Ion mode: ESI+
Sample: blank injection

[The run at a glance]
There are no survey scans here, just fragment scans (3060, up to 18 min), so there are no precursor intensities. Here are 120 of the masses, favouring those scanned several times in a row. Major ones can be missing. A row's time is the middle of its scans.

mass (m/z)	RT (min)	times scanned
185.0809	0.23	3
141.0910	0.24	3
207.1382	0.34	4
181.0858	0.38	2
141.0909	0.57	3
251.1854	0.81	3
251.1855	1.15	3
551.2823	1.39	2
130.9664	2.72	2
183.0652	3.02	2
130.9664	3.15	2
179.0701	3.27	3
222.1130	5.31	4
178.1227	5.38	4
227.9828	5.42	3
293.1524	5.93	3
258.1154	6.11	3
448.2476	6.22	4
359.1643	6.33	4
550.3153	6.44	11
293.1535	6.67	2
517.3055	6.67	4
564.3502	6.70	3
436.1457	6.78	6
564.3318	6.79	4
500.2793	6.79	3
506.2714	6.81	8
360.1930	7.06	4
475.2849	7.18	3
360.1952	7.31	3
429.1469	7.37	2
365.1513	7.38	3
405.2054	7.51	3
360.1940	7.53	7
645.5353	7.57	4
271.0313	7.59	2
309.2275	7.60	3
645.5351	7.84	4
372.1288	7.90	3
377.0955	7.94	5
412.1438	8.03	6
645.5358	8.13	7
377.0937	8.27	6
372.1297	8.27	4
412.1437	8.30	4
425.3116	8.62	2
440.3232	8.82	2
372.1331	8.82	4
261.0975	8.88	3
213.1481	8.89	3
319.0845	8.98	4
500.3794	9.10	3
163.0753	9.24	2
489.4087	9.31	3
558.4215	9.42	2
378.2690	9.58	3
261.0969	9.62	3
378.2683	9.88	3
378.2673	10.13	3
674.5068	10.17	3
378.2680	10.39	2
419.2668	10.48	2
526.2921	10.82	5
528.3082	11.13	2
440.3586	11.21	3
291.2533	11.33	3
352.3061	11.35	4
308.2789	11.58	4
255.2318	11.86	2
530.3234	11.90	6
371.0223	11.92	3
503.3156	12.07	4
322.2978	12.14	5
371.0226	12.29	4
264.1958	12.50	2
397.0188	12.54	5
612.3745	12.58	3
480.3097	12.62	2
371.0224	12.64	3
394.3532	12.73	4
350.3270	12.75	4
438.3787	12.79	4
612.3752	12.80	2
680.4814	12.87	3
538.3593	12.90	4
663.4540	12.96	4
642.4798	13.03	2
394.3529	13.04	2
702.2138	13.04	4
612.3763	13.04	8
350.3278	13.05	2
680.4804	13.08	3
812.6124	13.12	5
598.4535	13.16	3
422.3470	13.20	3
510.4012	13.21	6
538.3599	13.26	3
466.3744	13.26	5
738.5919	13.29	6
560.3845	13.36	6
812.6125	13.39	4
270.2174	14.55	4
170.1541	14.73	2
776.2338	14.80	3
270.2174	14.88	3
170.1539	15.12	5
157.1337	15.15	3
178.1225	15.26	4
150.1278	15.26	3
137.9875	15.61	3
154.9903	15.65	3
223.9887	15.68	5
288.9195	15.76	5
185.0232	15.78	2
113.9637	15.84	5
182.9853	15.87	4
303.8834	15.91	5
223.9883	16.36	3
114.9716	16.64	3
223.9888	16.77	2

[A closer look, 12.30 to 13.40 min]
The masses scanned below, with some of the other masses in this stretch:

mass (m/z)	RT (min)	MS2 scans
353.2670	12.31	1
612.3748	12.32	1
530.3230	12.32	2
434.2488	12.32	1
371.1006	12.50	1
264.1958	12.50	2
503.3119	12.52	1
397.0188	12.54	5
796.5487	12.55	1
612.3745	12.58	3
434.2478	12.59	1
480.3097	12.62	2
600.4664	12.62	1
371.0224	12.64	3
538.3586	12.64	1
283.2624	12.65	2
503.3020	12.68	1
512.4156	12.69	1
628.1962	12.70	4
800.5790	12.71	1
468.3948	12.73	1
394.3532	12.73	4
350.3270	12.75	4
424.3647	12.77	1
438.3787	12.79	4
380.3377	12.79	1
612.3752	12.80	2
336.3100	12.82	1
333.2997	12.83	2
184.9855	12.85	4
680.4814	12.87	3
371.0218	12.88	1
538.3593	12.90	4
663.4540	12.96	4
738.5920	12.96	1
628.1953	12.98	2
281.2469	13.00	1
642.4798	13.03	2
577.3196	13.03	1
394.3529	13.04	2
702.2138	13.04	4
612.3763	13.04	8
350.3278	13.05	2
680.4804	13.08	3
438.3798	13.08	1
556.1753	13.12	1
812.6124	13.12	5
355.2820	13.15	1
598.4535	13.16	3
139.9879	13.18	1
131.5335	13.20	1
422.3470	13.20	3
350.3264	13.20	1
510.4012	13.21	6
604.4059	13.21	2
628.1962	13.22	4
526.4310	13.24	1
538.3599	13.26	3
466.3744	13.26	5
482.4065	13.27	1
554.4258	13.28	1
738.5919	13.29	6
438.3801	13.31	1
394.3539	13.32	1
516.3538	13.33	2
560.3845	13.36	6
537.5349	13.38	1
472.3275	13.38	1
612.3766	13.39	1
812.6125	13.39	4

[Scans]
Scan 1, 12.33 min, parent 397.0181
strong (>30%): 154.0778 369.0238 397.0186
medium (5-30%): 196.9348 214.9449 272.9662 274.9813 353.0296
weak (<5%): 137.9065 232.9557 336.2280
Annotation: Neutral losses: CO to 369.0238, CO2 to 353.0296.

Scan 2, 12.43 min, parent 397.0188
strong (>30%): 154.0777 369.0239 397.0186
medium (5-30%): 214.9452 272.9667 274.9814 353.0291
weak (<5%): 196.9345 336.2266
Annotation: Neutral losses: CO to 369.0239, CO2 to 353.0291.

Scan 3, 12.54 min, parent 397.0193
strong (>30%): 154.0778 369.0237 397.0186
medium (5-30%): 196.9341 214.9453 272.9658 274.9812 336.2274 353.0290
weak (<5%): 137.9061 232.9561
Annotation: Neutral losses: CO to 369.0237, CO2 to 353.0290.

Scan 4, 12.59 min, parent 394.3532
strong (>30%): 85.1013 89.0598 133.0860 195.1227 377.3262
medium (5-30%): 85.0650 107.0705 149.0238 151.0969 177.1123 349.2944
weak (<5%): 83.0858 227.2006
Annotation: C21H48NO5+; most likely C21H44O5 as [M+NH4]+. No structure assigned. A better scan would help confirm this. Confidence 0.91.
Ranked candidates for C21H44O5 [M+NH4]+:
- 2-[2-[2-(2-tridecoxyethoxy)ethoxy]ethoxy]ethanol, CCCCCCCCCCCCCOCCOCCOCCOCCO: 12%
- 2-[2-[2-(2-tridecan-7-yloxyethoxy)ethoxy]ethoxy]ethanol, CCCCCCC(CCCCCC)OCCOCCOCCOCCO: 6%
- CCCCCCCCCCCC(C)OCCOCCOCCOCCO (in silico): 4%
- other: 78%
Assigned peaks:
- 377.3262 = C21H45O5+ (loss of NH3)
- 349.2944 = C19H41O5+ (loss of C2H7N)
- 195.1227 = C8H19O5+
- 151.0969 = C6H15O4+
- 107.0705 = C4H11O3+
- 85.1013 = C6H13+
- 85.0650 = C5H9O+

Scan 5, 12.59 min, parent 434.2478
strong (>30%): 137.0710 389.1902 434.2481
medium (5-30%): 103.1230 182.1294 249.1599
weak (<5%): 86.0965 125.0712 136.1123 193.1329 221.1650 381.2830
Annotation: Neutral losses: C2H7N to 389.1902. Fragments with one fitting formula: 103.1230 C5H15N2+, 86.0965 C5H12N+. Tentative formulas, best first: C23H36N3O3S+ 0.10.

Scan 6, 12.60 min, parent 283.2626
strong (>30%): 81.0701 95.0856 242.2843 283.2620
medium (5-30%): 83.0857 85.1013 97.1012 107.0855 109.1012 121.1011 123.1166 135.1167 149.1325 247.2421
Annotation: C18H35O2+; most likely C18H34O2 as [M+H]+. No structure assigned. Confidence 0.74.
Assigned peaks:
- 283.2620 = C18H35O2+ (precursor)
- 247.2421 = C18H31+ (loss of 2 H2O)
- 149.1325 = C11H17+
- 135.1167 = C10H15+
- 123.1166 = C9H15+
- 121.1011 = C9H13+
- 109.1012 = C8H13+
- 107.0855 = C8H11+
- 97.1012 = C7H13+
- 95.0856 = C7H11+
- 85.1013 = C6H13+
- 83.0857 = C6H11+
- 81.0701 = C6H9+

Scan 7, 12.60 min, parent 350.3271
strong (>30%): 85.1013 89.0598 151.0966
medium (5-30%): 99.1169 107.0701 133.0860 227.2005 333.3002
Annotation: [M+NH4]+ of C19H40O4; a weak lead is 2-[2-(2-tridecoxyethoxy)ethoxy]ethanol, CCCCCCCCCCCCCOCCOCCOCCO or something close to it. Confidence 0.57.
Assigned peaks:
- 333.3002 = C19H41O4+ (loss of NH3)
- 151.0966 = C6H15O4+
- 107.0701 = C4H11O3+
- 99.1169 = C7H15+
- 85.1013 = C6H13+

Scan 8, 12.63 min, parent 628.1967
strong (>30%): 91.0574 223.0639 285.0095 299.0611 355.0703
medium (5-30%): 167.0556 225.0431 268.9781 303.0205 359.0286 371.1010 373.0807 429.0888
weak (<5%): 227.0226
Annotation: Likely siloxane background ion. Confidence 0.95.

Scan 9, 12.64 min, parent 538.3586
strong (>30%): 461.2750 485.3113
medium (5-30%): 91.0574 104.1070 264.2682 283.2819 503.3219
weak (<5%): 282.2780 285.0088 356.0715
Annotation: Neutral losses: H2O + NH3 to 503.3219. Tentative formulas, best first: C27H56NO5S2+ 0.54; C26H52NO10+ 0.25. Assuming C27H56NO5S2+: fragment formulas: 503.3219 C27H51O4S2+, 485.3113 C27H49O3S2+, 461.2750 C24H45O4S2+, 282.2780 C18H36NO+, 264.2682 C18H34N+, 104.1070 C5H14NO+, 91.0574 C4H11S+.

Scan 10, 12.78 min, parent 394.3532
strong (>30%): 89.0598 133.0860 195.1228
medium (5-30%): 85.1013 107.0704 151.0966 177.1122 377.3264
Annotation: C21H48NO5+; most likely C21H44O5 as [M+NH4]+. No structure assigned. A better scan would help confirm this. Confidence 0.91.
Ranked candidates for C21H44O5 [M+NH4]+:
- 2-[2-[2-(2-tridecoxyethoxy)ethoxy]ethoxy]ethanol, CCCCCCCCCCCCCOCCOCCOCCOCCO: 12%
- 2-[2-[2-(2-tridecan-7-yloxyethoxy)ethoxy]ethoxy]ethanol, CCCCCCC(CCCCCC)OCCOCCOCCOCCO: 6%
- CCCCCCCCCCCC(C)OCCOCCOCCOCCO (in silico): 4%
- other: 78%
Assigned peaks:
- 377.3264 = C21H45O5+ (loss of NH3)
- 195.1228 = C8H19O5+
- 151.0966 = C6H15O4+
- 107.0704 = C4H11O3+
- 85.1013 = C6H13+

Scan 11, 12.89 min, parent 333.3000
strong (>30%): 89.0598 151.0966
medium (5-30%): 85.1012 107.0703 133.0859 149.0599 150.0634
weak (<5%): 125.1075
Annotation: This mass peaks at the same time as that of scan 7, and together they fit one molecule, C19H40O4, as [M+NH4]+ there and [M+H]+ here. [M+H]+ of C19H40O4; a weak lead is 2-[2-(2-tridecoxyethoxy)ethoxy]ethanol, CCCCCCCCCCCCCOCCOCCOCCO or something close to it. Confidence 0.51.
Ranked candidates for C19H40O4 [M+H]+:
- 2-[2-(2-tridecoxyethoxy)ethoxy]ethanol, CCCCCCCCCCCCCOCCOCCOCCO: 41%
- other: 59%
Assigned peaks:
- 151.0966 = C6H15O4+
- 107.0703 = C4H11O3+
- 85.1012 = C6H13+

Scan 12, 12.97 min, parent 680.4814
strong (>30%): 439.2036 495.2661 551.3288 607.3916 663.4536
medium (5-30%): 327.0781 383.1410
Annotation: [M+NH4]+ of C42H63O4P, probably Tris(2,4-di-tert-butylphenyl)phosphate, CC(C)(C)c1ccc(OP(=O)(Oc2ccc(C(C)(C)C)cc2C(C)(C)C)Oc2ccc(C(C)(C)C)cc2C(C)(C)C)c(C(C)(C)C)c1. Confidence 0.84. Likely class: Organic phosphoric acids and derivatives.
Ranked candidates for C42H63O4P [M+NH4]+:
- Tris(2,4-di-tert-butylphenyl)phosphate, CC(C)(C)c1ccc(OP(=O)(Oc2ccc(C(C)(C)C)cc2C(C)(C)C)Oc2ccc(C(C)(C)C)cc2C(C)(C)C)c(C(C)(C)C)c1: 84%
- other: 16%
Assigned peaks:
- 663.4536 = C42H64O4P+ (loss of NH3)
- 607.3916 = C38H56O4P+ (loss of C4H11N)
- 551.3288 = C34H48O4P+
- 495.2661 = C30H40O4P+
- 439.2036 = C26H32O4P+
- 383.1410 = C22H24O4P+

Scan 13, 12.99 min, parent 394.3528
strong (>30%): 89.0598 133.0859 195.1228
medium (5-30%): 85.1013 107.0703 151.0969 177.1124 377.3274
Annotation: C21H48NO5+; most likely C21H44O5 as [M+NH4]+. No structure assigned. A better scan would help confirm this. Confidence 0.91.
Ranked candidates for C21H44O5 [M+NH4]+:
- 2-[2-[2-(2-tridecoxyethoxy)ethoxy]ethoxy]ethanol, CCCCCCCCCCCCCOCCOCCOCCOCCO: 12%
- 2-[2-[2-(2-tridecan-7-yloxyethoxy)ethoxy]ethoxy]ethanol, CCCCCCC(CCCCCC)OCCOCCOCCOCCO: 6%
- CCCCCCCCCCCC(C)OCCOCCOCCOCCO (in silico): 4%
- other: 78%
Assigned peaks:
- 377.3274 = C21H45O5+ (loss of NH3)
- 195.1228 = C8H19O5+
- 151.0969 = C6H15O4+
- 107.0703 = C4H11O3+
- 85.1013 = C6H13+

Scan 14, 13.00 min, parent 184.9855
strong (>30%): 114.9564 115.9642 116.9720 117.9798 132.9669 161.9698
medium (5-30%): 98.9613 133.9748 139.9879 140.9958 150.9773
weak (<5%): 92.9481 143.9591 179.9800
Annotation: Likely inorganic or metal-containing ion. Confidence 0.80.

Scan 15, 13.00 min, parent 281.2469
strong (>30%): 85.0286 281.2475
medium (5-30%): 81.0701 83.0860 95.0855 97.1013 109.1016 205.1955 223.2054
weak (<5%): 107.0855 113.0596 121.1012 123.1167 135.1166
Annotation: C18H33O2+; most likely C18H32O2 as [M+H]+. No structure assigned. Confidence 0.83.
Ranked candidates for C18H32O2 [M+H]+:
- CCCCCCCCCCCCC1CC(=O)C=C(C)O1 (in silico): 14%
- 5,5-dihexylcyclohexane-1,3-dione, CCCCCCC1(CCCCCC)CC(=O)CC(=O)C1: 4%
- other: 82%
Assigned peaks:
- 281.2475 = C18H33O2+ (precursor)
- 223.2054 = C15H27O+ (loss of C3H6O)
- 205.1955 = C15H25+ (loss of C3H8O2)
- 121.1012 = C9H13+
- 113.0596 = C6H9O2+
- 109.1016 = C8H13+
- 107.0855 = C8H11+
- 97.1013 = C7H13+
- 95.0855 = C7H11+
- 85.0286 = C4H5O2+
- 83.0860 = C6H11+
- 81.0701 = C6H9+

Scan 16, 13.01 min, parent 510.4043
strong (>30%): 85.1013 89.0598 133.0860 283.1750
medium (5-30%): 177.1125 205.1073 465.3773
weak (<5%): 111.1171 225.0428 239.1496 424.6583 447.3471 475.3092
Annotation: C26H56NO8+; most likely C26H52O8 as [M+NH4]+. No structure assigned. Confidence 0.74.
Assigned peaks:
- 465.3773 = C25H53O7+ (loss of CH3NO)
- 283.1750 = C12H27O7+
- 205.1073 = C9H17O5+
- 177.1125 = C8H17O4+
- 133.0860 = C6H13O3+
- 89.0598 = C4H9O2+
- 85.1013 = C6H13+

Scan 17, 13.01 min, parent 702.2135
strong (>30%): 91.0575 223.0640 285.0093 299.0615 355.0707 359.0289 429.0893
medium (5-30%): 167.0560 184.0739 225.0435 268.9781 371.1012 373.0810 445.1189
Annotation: Likely siloxane background ion. Confidence 0.95.

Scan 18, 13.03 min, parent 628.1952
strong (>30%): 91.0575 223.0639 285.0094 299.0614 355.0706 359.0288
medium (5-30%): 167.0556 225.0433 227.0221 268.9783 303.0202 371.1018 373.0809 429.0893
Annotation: Likely siloxane background ion. Confidence 0.95.

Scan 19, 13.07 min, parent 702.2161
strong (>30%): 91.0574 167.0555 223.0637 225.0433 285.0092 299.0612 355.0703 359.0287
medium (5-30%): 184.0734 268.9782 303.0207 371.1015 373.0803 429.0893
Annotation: Likely siloxane background ion. Confidence 0.95.

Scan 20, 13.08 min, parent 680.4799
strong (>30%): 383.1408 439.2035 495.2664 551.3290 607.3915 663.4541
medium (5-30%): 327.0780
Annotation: [M+NH4]+ of C42H63O4P, probably Tris(2,4-di-tert-butylphenyl)phosphate, CC(C)(C)c1ccc(OP(=O)(Oc2ccc(C(C)(C)C)cc2C(C)(C)C)Oc2ccc(C(C)(C)C)cc2C(C)(C)C)c(C(C)(C)C)c1. Confidence 0.84.
Ranked candidates for C42H63O4P [M+NH4]+:
- Tris(2,4-di-tert-butylphenyl)phosphate, CC(C)(C)c1ccc(OP(=O)(Oc2ccc(C(C)(C)C)cc2C(C)(C)C)Oc2ccc(C(C)(C)C)cc2C(C)(C)C)c(C(C)(C)C)c1: 84%
- other: 16%
Assigned peaks:
- 663.4541 = C42H64O4P+ (loss of NH3)
- 607.3915 = C38H56O4P+ (loss of C4H11N)
- 551.3290 = C34H48O4P+
- 495.2664 = C30H40O4P+
- 439.2035 = C26H32O4P+
- 383.1408 = C22H24O4P+

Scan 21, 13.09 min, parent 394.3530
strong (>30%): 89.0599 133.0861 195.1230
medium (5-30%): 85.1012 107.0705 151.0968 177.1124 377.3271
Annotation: C21H48NO5+; most likely C21H44O5 as [M+NH4]+. No structure assigned. A better scan would help confirm this. Confidence 0.91.
Ranked candidates for C21H44O5 [M+NH4]+:
- 2-[2-[2-(2-tridecoxyethoxy)ethoxy]ethoxy]ethanol, CCCCCCCCCCCCCOCCOCCOCCOCCO: 12%
- 2-[2-[2-(2-tridecan-7-yloxyethoxy)ethoxy]ethoxy]ethanol, CCCCCCC(CCCCCC)OCCOCCOCCOCCO: 6%
- CCCCCCCCCCCC(C)OCCOCCOCCOCCO (in silico): 4%
- other: 78%
Assigned peaks:
- 377.3271 = C21H45O5+ (loss of NH3)
- 195.1230 = C8H19O5+
- 151.0968 = C6H15O4+
- 107.0705 = C4H11O3+
- 85.1012 = C6H13+

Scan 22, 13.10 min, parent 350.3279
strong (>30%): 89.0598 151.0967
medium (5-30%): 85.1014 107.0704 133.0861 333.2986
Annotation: [M+NH4]+ of C19H40O4; a weak lead is 2-[2-(2-tridecoxyethoxy)ethoxy]ethanol, CCCCCCCCCCCCCOCCOCCOCCO or something close to it. Confidence 0.50.
Assigned peaks:
- 333.2986 = C19H41O4+ (loss of NH3)
- 151.0967 = C6H15O4+
- 107.0704 = C4H11O3+
- 85.1014 = C6H13+

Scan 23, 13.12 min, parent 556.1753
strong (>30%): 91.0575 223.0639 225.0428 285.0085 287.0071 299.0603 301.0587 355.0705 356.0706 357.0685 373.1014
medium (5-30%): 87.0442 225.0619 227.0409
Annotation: Fragments with one fitting formula: 87.0442 C4H7O2+.

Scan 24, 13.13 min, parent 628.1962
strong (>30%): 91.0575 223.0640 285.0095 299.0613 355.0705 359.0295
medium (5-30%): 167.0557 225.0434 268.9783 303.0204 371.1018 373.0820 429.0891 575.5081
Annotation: Likely siloxane background ion. Confidence 0.95.

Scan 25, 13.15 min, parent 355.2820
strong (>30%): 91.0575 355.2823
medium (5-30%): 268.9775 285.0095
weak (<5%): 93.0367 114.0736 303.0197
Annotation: Ion formula C19H40NaO4+; adduct and structure open. This ion alone may not settle the call.

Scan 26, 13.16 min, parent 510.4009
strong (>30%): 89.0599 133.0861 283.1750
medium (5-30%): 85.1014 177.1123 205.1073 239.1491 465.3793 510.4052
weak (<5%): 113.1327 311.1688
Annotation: C26H56NO8+; most likely C26H52O8 as [M+NH4]+. No structure assigned. Confidence 0.74.
Assigned peaks:
- 510.4052 = C26H56NO8+ (precursor)
- 465.3793 = C25H53O7+ (loss of CH3NO)
- 311.1688 = C13H27O8+
- 283.1750 = C12H27O7+
- 239.1491 = C10H23O6+
- 205.1073 = C9H17O5+
- 177.1123 = C8H17O4+
- 133.0861 = C6H13O3+
- 113.1327 = C8H17+
- 89.0599 = C4H9O2+
- 85.1014 = C6H13+

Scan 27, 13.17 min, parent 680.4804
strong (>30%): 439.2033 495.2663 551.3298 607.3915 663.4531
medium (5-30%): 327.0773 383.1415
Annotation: [M+NH4]+ of C42H63O4P, probably Tris(2,4-di-tert-butylphenyl)phosphate, CC(C)(C)c1ccc(OP(=O)(Oc2ccc(C(C)(C)C)cc2C(C)(C)C)Oc2ccc(C(C)(C)C)cc2C(C)(C)C)c(C(C)(C)C)c1. Confidence 0.84. Likely class: Organic phosphoric acids and derivatives.
Ranked candidates for C42H63O4P [M+NH4]+:
- Tris(2,4-di-tert-butylphenyl)phosphate, CC(C)(C)c1ccc(OP(=O)(Oc2ccc(C(C)(C)C)cc2C(C)(C)C)Oc2ccc(C(C)(C)C)cc2C(C)(C)C)c(C(C)(C)C)c1: 84%
- other: 16%
Assigned peaks:
- 663.4531 = C42H64O4P+ (loss of NH3)
- 607.3915 = C38H56O4P+ (loss of C4H11N)
- 551.3298 = C34H48O4P+
- 495.2663 = C30H40O4P+
- 439.2033 = C26H32O4P+
- 383.1415 = C22H24O4P+
- 327.0773 = C18H16O4P+

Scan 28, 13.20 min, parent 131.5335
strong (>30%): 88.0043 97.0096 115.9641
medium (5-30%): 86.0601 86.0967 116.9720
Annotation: Unassigned.

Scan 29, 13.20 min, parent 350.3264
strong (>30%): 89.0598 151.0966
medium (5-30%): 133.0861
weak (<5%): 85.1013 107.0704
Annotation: [M+NH4]+ of C19H40O4; a weak lead is 2-[2-(2-tridecoxyethoxy)ethoxy]ethanol, CCCCCCCCCCCCCOCCOCCOCCO or something close to it. Confidence 0.50. Likely class: Organooxygen compounds.
Assigned peaks:
- 151.0966 = C6H15O4+
- 107.0704 = C4H11O3+
- 85.1013 = C6H13+

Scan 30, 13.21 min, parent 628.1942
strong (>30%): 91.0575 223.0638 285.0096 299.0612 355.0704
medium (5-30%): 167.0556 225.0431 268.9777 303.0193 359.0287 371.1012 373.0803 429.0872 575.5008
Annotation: Likely siloxane background ion. Confidence 0.95.

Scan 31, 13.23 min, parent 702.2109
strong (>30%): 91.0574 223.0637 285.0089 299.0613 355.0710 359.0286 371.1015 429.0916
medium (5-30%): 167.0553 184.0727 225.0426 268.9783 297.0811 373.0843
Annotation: Likely siloxane background ion. Confidence 0.95.

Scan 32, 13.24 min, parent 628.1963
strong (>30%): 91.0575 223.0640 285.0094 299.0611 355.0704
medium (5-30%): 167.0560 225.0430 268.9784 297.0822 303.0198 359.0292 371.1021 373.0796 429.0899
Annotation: Likely siloxane background ion. Confidence 0.95.

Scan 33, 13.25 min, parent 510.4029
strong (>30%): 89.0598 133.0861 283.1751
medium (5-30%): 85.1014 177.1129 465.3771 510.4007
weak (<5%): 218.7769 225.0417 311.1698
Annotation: C26H56NO8+; most likely C26H52O8 as [M+NH4]+. No structure assigned. Confidence 0.74.
Assigned peaks:
- 510.4007 = C26H56NO8+ (precursor)
- 465.3771 = C25H53O7+ (loss of CH3NO)
- 283.1751 = C12H27O7+
- 177.1129 = C8H17O4+
- 133.0861 = C6H13O3+
- 89.0598 = C4H9O2+
- 85.1014 = C6H13+

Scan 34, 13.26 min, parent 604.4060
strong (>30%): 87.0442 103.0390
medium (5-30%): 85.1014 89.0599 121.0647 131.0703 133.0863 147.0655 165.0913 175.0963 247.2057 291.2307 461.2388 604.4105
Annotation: [M+NH4]+ of C31H54O10; a weak lead is CCCCCCCCCc1ccc(OCCOCCOCCOCCOCCOCCOCCOCC(=O)O)cc1 or something close to it. Confidence 0.52.
Ranked candidates for C31H54O10 [M+NH4]+:
- CCCCCCCCCc1ccc(OCCOCCOCCOCCOCCOCCOCCOCC(=O)O)cc1: 39%
- CCC(C)CCC(CC)c1ccc(OCCOCCOCCOCCOCCOCCOCCOCC(=O)O)cc1: 5%
- CCCCCCC(C)(C)c1ccc(OCCOCCOCCOCCOCCOCCOCCOCC(=O)O)cc1 (in silico): 3%
- other: 53%
Assigned peaks:
- 604.4105 = C31H58NO10+ (precursor)
- 461.2388 = C22H37O10+
- 291.2307 = C19H31O2+
- 247.2057 = C17H27O+
- 175.0963 = C8H15O4+
- 165.0913 = C10H13O2+
- 147.0655 = C6H11O4+
- 133.0863 = C6H13O3+
- 131.0703 = C6H11O3+
- 121.0647 = C8H9O+
- 103.0390 = C4H7O3+
- 89.0599 = C4H9O2+
- 87.0442 = C4H7O2+
- 85.1014 = C6H13+

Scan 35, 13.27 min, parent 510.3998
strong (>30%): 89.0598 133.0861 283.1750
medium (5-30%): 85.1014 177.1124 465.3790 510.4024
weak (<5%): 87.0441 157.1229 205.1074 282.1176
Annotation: C26H56NO8+; most likely C26H52O8 as [M+NH4]+. No structure assigned. Confidence 0.74.
Assigned peaks:
- 510.4024 = C26H56NO8+ (precursor)
- 465.3790 = C25H53O7+ (loss of CH3NO)
- 283.1750 = C12H27O7+
- 177.1124 = C8H17O4+
- 133.0861 = C6H13O3+
- 89.0598 = C4H9O2+
- 85.1014 = C6H13+

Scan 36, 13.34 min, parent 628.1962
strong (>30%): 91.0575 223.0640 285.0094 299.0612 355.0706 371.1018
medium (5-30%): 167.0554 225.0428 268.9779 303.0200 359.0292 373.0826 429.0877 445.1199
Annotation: Likely siloxane background ion. Confidence 0.95.

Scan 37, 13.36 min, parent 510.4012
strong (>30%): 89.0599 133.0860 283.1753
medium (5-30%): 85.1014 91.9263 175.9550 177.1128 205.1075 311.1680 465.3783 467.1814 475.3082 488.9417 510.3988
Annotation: C26H56NO8+; most likely C26H52O8 as [M+NH4]+. No structure assigned. Confidence 0.73.
Assigned peaks:
- 510.3988 = C26H56NO8+ (precursor)
- 465.3783 = C25H53O7+ (loss of CH3NO)
- 311.1680 = C13H27O8+
- 283.1753 = C12H27O7+
- 205.1075 = C9H17O5+
- 177.1128 = C8H17O4+
- 133.0860 = C6H13O3+
- 89.0599 = C4H9O2+
- 85.1014 = C6H13+

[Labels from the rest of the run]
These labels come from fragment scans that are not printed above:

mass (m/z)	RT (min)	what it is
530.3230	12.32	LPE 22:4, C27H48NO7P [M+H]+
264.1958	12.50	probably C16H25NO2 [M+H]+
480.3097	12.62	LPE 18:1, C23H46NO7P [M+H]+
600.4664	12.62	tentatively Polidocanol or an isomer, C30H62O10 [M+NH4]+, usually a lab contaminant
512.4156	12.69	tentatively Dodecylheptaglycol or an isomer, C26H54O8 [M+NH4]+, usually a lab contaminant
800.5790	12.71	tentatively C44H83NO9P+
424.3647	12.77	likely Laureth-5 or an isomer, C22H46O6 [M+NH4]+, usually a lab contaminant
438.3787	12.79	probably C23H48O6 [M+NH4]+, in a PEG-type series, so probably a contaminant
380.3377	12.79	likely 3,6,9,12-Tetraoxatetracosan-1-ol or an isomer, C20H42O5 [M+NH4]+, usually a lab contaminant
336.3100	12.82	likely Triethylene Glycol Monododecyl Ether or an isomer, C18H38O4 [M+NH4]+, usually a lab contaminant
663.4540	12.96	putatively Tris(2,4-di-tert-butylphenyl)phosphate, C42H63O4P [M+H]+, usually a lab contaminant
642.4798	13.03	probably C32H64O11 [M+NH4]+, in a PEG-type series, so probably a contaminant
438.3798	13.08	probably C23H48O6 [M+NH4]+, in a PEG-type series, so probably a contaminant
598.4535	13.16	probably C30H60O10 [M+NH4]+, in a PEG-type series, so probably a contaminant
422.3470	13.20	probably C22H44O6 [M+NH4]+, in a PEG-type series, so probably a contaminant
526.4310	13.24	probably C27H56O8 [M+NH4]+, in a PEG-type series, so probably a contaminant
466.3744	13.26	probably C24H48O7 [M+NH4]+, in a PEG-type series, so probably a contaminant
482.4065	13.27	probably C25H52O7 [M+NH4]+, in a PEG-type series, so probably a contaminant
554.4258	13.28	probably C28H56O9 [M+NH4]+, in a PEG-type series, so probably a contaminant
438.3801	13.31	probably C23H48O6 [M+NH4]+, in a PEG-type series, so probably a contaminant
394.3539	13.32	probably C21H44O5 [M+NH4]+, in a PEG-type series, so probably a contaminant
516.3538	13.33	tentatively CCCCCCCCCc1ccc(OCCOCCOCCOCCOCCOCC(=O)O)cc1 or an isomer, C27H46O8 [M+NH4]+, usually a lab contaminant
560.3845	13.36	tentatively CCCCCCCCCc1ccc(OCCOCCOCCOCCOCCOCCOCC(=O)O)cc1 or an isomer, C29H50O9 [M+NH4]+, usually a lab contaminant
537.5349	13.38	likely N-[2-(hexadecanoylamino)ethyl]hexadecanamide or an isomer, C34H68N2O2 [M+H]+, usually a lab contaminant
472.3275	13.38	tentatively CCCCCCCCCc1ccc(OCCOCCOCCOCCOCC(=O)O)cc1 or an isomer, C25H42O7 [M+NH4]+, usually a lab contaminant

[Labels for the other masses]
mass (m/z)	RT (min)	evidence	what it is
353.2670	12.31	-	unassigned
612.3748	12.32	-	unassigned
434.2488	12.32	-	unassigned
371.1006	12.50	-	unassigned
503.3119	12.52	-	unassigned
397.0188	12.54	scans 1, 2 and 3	unassigned
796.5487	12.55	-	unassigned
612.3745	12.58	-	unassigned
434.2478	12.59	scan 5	unassigned
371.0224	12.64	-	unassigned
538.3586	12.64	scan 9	unassigned
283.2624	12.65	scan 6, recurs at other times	probably C18H34O2 [M+H]+ (perhaps background, or a peak's tail)
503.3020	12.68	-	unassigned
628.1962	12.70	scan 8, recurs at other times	probably a siloxane background ion (perhaps background, or a peak's tail)
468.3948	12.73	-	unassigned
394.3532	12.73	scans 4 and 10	probably C21H44O5 [M+NH4]+, in a PEG-type series, so probably a contaminant
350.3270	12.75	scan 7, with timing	probably [M+NH4]+ of the molecule that gives 333.2997 (tentatively 2-[2-(2-tridecoxyethoxy)ethoxy]ethanol or an isomer), usually a lab contaminant
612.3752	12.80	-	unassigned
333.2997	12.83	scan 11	tentatively 2-[2-(2-tridecoxyethoxy)ethoxy]ethanol or an isomer, C19H40O4 [M+H]+, usually a lab contaminant
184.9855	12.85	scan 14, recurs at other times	probably an inorganic or metal-containing ion (perhaps background, or a peak's tail)
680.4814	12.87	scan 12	likely Tris(2,4-di-tert-butylphenyl)phosphate, C42H63O4P [M+NH4]+, usually a lab contaminant
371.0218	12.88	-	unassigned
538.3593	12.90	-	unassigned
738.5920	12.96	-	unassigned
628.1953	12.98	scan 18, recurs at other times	probably a siloxane background ion (perhaps background, or a peak's tail)
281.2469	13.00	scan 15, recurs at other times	probably C18H32O2 [M+H]+ (perhaps background, or a peak's tail)
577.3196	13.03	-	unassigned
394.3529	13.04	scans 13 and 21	probably C21H44O5 [M+NH4]+, in a PEG-type series, so probably a contaminant
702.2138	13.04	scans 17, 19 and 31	probably a siloxane background ion
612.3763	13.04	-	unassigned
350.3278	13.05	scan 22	tentatively 2-[2-(2-tridecoxyethoxy)ethoxy]ethanol or an isomer, C19H40O4 [M+NH4]+, usually a lab contaminant
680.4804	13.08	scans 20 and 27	likely Tris(2,4-di-tert-butylphenyl)phosphate, C42H63O4P [M+NH4]+, usually a lab contaminant
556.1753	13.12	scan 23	unassigned
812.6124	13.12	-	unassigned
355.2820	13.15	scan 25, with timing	probably [M+Na]+ of the molecule that gives 350.3264 (tentatively 2-[2-(2-tridecoxyethoxy)ethoxy]ethanol or an isomer), usually a lab contaminant
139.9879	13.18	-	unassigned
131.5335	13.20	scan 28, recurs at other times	unassigned (perhaps background, or a peak's tail)
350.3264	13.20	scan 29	tentatively 2-[2-(2-tridecoxyethoxy)ethoxy]ethanol or an isomer, C19H40O4 [M+NH4]+, usually a lab contaminant
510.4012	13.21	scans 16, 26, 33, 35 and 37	probably C26H52O8 [M+NH4]+, in a PEG-type series, so probably a contaminant
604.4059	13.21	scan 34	tentatively CCCCCCCCCc1ccc(OCCOCCOCCOCCOCCOCCOCCOCC(=O)O)cc1 or an isomer, C31H54O10 [M+NH4]+, usually a lab contaminant
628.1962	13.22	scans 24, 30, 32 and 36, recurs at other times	probably a siloxane background ion (perhaps background, or a peak's tail)
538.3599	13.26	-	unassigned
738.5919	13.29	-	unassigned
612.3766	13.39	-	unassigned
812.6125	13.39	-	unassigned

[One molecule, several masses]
- At 12.83 min, 2 masses probably come from one molecule, tentatively 2-[2-(2-tridecoxyethoxy)ethoxy]ethanol or an isomer (C19H40O4), usually a lab contaminant: 333.2997 [M+H]+ and 350.3270 [M+NH4]+.
- At 13.20 min, 2 masses probably come from one molecule, tentatively 2-[2-(2-tridecoxyethoxy)ethoxy]ethanol or an isomer (C19H40O4), usually a lab contaminant: 350.3264 [M+NH4]+ and 355.2820 [M+Na]+.